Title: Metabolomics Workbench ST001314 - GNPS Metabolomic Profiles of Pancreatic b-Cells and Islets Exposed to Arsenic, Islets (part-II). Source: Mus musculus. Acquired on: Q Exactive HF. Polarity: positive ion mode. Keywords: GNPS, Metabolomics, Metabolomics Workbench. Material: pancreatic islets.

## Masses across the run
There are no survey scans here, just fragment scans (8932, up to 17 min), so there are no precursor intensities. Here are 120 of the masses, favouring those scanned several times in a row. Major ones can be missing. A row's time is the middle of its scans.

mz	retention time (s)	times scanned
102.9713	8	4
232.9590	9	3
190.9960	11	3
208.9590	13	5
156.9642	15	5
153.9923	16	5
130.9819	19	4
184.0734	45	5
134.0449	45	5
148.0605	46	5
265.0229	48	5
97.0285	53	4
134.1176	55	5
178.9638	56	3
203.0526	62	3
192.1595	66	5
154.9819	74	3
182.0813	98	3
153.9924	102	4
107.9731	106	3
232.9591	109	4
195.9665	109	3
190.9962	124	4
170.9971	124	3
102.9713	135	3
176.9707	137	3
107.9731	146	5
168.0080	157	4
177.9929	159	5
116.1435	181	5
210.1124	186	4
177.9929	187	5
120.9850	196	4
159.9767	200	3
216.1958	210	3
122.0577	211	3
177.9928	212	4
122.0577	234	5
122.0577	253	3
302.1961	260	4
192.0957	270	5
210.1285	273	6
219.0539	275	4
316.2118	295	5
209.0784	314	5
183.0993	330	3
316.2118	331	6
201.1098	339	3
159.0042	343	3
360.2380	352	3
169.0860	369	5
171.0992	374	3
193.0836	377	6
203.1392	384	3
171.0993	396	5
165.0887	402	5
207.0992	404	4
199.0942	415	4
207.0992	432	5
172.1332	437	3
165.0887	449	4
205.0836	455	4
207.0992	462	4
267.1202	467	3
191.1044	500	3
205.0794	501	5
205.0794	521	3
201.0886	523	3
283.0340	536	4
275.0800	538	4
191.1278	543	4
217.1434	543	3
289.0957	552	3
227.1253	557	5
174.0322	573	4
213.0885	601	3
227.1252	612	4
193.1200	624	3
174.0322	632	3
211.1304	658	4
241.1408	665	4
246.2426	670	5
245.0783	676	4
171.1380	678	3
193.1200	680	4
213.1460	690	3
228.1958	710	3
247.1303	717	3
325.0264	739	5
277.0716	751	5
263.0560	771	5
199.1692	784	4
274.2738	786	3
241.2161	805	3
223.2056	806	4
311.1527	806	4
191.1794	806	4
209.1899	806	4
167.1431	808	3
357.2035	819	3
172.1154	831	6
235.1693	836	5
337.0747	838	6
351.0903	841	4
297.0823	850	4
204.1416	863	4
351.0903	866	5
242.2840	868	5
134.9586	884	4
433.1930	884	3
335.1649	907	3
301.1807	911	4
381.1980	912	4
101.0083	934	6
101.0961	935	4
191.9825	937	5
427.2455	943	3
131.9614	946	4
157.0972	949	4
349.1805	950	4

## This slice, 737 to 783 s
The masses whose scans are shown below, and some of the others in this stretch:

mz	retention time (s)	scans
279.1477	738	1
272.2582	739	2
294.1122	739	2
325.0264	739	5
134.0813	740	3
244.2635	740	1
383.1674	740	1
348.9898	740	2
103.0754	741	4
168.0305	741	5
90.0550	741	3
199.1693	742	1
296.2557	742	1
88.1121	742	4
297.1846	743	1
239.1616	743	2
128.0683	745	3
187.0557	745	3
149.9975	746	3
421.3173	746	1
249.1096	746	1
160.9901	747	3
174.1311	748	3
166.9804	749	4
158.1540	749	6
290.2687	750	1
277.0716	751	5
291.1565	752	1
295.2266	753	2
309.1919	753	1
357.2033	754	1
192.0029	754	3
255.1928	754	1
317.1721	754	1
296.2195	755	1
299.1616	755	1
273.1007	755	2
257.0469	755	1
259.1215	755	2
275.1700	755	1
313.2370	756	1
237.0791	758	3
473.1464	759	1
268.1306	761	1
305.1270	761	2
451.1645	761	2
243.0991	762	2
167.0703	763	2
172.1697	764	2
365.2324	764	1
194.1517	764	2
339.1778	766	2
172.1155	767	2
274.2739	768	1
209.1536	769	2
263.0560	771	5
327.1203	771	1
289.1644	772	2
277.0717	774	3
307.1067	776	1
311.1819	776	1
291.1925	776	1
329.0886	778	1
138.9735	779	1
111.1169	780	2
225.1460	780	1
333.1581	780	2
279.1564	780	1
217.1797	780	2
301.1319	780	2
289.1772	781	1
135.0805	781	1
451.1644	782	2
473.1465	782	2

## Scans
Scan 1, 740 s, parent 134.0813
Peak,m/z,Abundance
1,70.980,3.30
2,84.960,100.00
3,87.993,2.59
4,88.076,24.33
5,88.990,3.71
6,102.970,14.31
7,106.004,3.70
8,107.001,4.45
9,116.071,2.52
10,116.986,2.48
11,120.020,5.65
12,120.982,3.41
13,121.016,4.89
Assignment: Ion formula probably C5H12NO3+. Another ion of the same compound would help confirm this. Much of the strong signal is not assigned to this ion.

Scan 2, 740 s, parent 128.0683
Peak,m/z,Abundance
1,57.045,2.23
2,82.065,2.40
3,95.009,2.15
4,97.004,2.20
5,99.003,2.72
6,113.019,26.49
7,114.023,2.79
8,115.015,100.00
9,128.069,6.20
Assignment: The ion is C4H11NNaO2+. Another ion of the same compound would help confirm this. Much of the strong signal is not assigned to this ion.

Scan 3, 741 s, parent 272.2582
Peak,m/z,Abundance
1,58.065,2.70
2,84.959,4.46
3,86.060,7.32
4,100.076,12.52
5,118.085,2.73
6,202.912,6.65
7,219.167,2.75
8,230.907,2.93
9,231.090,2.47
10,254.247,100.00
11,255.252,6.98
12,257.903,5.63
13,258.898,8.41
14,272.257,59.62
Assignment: C16H34NO2+; most likely C16H33NO2 as [M+H]+. No structure assigned. A better scan would help confirm this.
Peak assignments:
- 86.060 C4H8NO+
- 100.076 C5H10NO+
- 254.247 C16H32NO+ (loss of H2O)
- 272.257 precursor

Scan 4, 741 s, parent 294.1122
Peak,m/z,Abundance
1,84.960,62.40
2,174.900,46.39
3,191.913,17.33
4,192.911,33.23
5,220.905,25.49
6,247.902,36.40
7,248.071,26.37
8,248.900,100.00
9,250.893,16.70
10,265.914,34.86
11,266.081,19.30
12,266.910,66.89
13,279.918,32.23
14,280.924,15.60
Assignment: Reads as iron adduct ion (FeC11H26O5+). A better scan would help confirm this.

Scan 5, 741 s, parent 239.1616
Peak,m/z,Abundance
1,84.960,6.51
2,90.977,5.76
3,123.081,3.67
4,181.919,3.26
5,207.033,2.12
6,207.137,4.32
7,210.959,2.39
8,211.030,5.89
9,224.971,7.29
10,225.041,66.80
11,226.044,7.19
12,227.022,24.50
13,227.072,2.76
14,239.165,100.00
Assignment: Reads as siloxane background ion.

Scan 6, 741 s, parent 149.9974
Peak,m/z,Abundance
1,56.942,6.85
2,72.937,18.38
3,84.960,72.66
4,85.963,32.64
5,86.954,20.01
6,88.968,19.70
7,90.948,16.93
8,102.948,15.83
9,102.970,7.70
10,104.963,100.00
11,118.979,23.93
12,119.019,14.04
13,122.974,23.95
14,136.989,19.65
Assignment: Reads as inorganic or metal-containing ion.

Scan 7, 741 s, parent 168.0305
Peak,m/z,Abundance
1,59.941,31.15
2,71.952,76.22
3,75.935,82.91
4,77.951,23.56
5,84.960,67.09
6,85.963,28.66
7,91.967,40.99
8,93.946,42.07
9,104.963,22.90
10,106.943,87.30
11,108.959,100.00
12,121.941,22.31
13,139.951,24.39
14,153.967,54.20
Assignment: Reads as inorganic or metal-containing ion.

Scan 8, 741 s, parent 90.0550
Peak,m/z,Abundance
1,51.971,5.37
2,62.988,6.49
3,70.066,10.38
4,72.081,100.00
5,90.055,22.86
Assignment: Ion formula probably C3H8NO2+. Much of the strong signal is not assigned to this ion.

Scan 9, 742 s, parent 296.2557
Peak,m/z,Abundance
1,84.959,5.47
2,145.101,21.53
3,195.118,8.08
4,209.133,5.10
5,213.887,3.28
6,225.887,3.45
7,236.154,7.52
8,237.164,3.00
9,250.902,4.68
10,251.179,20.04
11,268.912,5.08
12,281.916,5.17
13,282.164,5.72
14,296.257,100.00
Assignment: No confident formula. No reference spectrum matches.

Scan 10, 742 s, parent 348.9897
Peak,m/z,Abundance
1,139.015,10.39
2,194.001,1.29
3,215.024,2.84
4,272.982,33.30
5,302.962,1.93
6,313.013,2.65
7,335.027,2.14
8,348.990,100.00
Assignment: [M+Na]+ of C9H18Cl3O4P; probably Tris(1-chloro-2-propyl)phosphate, CC(CCl)OP(=O)(OC(C)CCl)OC(C)CCl or a near isomer. Likely class: Organic phosphoric acids and derivatives.
Peak assignments:
- 313.013 C9H17Cl2NaO4P+ (loss of HCl)
- 348.990 precursor
Candidates for C9H18Cl3O4P [M+Na]+, with the chance of each:
- Tris(1-chloro-2-propyl)phosphate, CC(CCl)OP(=O)(OC(C)CCl)OC(C)CCl (47%)
- Tris(3-chloropropyl) phosphate, O=P(OCCCCl)(OCCCCl)OCCCCl (7%)
- bis(1-chloropropan-2-yl) 2-chloropropyl phosphate, CC(Cl)COP(=O)(OC(C)CCl)OC(C)CCl (6%)
- Tris(2-chloropropyl) phosphate, CC(Cl)COP(=O)(OCC(C)Cl)OCC(C)Cl (6%)
- something else (34%)

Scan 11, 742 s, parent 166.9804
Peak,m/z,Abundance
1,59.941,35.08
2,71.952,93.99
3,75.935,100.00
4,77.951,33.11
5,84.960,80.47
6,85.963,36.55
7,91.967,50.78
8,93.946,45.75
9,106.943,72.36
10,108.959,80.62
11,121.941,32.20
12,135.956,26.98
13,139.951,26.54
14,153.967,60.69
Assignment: Reads as inorganic or metal-containing ion.

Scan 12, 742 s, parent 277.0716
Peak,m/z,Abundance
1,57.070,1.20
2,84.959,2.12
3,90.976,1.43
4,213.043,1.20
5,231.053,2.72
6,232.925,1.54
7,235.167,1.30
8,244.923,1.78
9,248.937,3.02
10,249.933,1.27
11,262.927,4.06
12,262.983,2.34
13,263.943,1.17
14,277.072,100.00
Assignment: No confident formula. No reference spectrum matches.

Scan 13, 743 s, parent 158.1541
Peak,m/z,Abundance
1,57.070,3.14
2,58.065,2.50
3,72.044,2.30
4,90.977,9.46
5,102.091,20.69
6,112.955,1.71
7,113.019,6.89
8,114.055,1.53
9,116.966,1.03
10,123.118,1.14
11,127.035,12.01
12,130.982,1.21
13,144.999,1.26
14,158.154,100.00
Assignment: Ion formula probably C9H20NO+.
Peak assignments:
- 57.070 C4H9+
- 58.065 C3H8N+
- 72.044 C3H6NO+ (loss of C6H14)
- 102.091 C5H12NO+ (loss of C4H8)
- 123.118 C9H15+ (loss of H2O + NH3)
- 158.154 precursor

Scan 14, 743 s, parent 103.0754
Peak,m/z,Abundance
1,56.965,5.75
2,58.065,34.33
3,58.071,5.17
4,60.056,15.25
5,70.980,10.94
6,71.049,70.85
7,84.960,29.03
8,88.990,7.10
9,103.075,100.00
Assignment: C5H11O2+; most likely C5H10O2 as [M+H]+. No structure assigned.

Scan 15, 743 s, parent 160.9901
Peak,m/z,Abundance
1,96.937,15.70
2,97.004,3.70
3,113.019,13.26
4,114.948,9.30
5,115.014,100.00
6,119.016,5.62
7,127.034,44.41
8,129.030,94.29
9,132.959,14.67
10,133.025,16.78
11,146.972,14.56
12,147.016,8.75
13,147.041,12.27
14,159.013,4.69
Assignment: Reads as magnesium adduct ion (MgC7H5OS+).

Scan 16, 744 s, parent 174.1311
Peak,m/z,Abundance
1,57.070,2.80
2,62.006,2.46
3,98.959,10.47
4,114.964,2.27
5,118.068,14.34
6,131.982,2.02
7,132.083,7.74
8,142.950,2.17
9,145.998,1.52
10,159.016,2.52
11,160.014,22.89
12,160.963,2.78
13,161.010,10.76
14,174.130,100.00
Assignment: Ion formula probably C9H20NS+. The call may need more than this one scan.

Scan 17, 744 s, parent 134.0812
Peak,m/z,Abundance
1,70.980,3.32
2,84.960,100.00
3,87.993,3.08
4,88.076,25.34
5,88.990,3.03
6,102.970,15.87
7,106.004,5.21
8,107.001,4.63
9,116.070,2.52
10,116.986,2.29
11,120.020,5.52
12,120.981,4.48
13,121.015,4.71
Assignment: Ion formula probably C5H12NO3+. Another ion of the same compound would help confirm this. Much of the strong signal is not assigned to this ion.

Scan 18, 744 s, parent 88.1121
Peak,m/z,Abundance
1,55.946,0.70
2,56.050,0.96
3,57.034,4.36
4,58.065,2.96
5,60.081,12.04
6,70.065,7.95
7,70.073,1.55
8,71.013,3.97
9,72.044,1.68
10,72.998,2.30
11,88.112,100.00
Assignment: C5H14N+; most likely C5H13N as [M+H]+. No structure assigned.

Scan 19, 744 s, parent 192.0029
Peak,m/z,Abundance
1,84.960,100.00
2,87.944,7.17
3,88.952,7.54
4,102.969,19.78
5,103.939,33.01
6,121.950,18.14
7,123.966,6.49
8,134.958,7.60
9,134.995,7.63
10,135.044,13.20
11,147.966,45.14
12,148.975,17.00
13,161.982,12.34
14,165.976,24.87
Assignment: Reads as inorganic or metal-containing ion.

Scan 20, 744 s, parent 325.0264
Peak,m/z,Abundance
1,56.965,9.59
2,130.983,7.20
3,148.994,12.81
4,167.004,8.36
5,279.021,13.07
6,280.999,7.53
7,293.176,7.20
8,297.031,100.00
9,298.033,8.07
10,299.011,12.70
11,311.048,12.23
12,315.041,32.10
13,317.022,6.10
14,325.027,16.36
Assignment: Reads as calcium adduct ion (CaC9H17O8S+).

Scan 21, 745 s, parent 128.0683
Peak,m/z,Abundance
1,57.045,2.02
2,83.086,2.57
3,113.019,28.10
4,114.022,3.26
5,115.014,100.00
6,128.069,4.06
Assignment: The ion is C4H11NNaO2+. Another ion of the same compound would help confirm this. Much of the strong signal is not assigned to this ion.

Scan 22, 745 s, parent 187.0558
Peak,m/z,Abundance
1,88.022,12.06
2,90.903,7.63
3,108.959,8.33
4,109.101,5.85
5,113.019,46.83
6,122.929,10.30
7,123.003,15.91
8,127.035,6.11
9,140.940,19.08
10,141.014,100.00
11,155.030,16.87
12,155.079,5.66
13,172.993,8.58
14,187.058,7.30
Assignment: Precursor loses CH4O to 155.030, C2H6O to 141.014. No confident formula. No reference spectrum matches.

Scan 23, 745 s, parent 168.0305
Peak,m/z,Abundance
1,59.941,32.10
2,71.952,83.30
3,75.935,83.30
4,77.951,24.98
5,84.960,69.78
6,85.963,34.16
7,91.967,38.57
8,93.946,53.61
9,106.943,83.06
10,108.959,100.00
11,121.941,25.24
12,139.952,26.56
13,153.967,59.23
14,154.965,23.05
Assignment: Reads as inorganic or metal-containing ion.

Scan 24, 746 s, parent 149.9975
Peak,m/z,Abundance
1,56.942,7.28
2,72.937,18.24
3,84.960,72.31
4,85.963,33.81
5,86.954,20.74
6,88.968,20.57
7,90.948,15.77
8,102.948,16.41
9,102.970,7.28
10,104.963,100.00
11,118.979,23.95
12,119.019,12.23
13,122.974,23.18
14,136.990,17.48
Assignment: Reads as inorganic or metal-containing ion.

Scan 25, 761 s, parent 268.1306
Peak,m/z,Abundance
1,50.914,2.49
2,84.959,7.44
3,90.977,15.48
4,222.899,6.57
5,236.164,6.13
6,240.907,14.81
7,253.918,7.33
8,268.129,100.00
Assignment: Ion formula probably C15H19NNaO2+. Another ion of the same compound would help confirm this.

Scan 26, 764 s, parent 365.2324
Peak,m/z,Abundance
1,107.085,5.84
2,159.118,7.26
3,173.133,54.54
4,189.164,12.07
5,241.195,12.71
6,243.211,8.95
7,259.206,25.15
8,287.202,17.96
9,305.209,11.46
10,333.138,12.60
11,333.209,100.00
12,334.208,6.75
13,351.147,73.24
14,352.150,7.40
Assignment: Ion formula probably C21H33O5+.

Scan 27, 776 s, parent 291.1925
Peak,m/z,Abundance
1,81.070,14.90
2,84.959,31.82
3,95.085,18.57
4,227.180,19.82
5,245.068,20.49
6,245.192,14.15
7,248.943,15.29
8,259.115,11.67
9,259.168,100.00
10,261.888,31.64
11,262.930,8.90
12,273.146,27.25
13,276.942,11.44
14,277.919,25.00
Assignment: No confident formula. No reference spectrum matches.

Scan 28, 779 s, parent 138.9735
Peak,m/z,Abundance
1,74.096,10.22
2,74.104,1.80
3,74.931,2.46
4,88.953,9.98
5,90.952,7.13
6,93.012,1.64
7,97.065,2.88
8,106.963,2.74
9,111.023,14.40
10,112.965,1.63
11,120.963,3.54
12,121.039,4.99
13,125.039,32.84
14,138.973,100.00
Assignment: Precursor loses H2O to 120.963. No confident formula. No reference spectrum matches.

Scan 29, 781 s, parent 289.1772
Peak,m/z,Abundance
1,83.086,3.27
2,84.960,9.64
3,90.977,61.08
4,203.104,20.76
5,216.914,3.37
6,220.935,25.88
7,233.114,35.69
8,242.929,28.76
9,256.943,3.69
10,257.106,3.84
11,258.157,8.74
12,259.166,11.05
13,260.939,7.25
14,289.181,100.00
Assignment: Precursor loses CH2O to 259.166, C4H8 to 233.114. No confident formula. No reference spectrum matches.

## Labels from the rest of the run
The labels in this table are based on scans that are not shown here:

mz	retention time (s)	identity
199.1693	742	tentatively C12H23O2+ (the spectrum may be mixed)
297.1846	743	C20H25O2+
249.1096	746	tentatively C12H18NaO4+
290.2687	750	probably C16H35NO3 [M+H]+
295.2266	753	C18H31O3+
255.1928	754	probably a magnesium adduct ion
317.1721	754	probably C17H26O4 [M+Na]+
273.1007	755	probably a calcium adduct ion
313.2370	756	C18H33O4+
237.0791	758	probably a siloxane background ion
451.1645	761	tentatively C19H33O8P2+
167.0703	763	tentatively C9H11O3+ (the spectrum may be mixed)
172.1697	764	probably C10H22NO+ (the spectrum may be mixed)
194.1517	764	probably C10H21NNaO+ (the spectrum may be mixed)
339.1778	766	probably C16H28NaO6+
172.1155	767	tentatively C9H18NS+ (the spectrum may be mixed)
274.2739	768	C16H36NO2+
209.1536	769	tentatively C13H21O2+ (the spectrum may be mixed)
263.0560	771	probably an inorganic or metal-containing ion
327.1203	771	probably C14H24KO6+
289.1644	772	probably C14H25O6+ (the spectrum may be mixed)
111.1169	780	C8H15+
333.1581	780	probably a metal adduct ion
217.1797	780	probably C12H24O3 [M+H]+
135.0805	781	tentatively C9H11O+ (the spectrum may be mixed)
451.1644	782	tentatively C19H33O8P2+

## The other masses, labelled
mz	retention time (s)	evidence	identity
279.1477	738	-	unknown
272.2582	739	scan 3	probably C16H33NO2 [M+H]+
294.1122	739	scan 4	probably an iron adduct ion
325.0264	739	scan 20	probably a calcium adduct ion
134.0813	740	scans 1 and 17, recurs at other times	tentatively C5H12NO3+ (the spectrum may be mixed) (perhaps background, or a peak's tail)
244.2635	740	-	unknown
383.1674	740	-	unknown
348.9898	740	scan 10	likely Tris(1-chloro-2-propyl)phosphate or an isomer, C9H18Cl3O4P [M+Na]+, usually a lab contaminant
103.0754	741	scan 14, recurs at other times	probably C5H10O2 [M+H]+ (perhaps background, or a peak's tail)
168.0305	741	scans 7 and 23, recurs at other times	probably an inorganic or metal-containing ion (perhaps background, or a peak's tail)
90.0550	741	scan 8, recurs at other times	tentatively C3H8NO2+ (the spectrum may be mixed) (perhaps background, or a peak's tail)
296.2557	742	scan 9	unknown
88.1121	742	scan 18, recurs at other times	probably C5H13N [M+H]+ (perhaps background, or a peak's tail)
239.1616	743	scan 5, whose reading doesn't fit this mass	unknown
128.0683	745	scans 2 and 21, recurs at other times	probably C4H11NNaO2+ (the spectrum may be mixed) (perhaps background, or a peak's tail)
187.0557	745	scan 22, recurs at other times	unknown (perhaps background, or a peak's tail)
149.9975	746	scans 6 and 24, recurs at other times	probably an inorganic or metal-containing ion (perhaps background, or a peak's tail)
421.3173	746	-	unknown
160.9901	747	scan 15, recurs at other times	probably a magnesium adduct ion (perhaps background, or a peak's tail)
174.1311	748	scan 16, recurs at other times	tentatively C9H20NS+ (perhaps background, or a peak's tail)
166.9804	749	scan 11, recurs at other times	probably an inorganic or metal-containing ion (perhaps background, or a peak's tail)
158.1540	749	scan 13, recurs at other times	tentatively C9H20NO+ (perhaps background, or a peak's tail)
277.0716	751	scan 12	unknown
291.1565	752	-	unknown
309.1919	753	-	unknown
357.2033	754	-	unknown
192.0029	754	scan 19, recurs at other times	probably an inorganic or metal-containing ion (perhaps background, or a peak's tail)
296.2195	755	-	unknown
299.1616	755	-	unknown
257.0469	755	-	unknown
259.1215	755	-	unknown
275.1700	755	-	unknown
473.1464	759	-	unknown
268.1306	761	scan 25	tentatively C15H19NNaO2+
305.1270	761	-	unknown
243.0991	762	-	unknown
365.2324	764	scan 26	tentatively C21H33O5+
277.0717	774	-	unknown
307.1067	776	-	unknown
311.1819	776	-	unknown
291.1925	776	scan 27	unknown
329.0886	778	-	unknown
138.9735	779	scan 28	unknown
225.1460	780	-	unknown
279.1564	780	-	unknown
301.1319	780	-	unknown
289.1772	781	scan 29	unknown
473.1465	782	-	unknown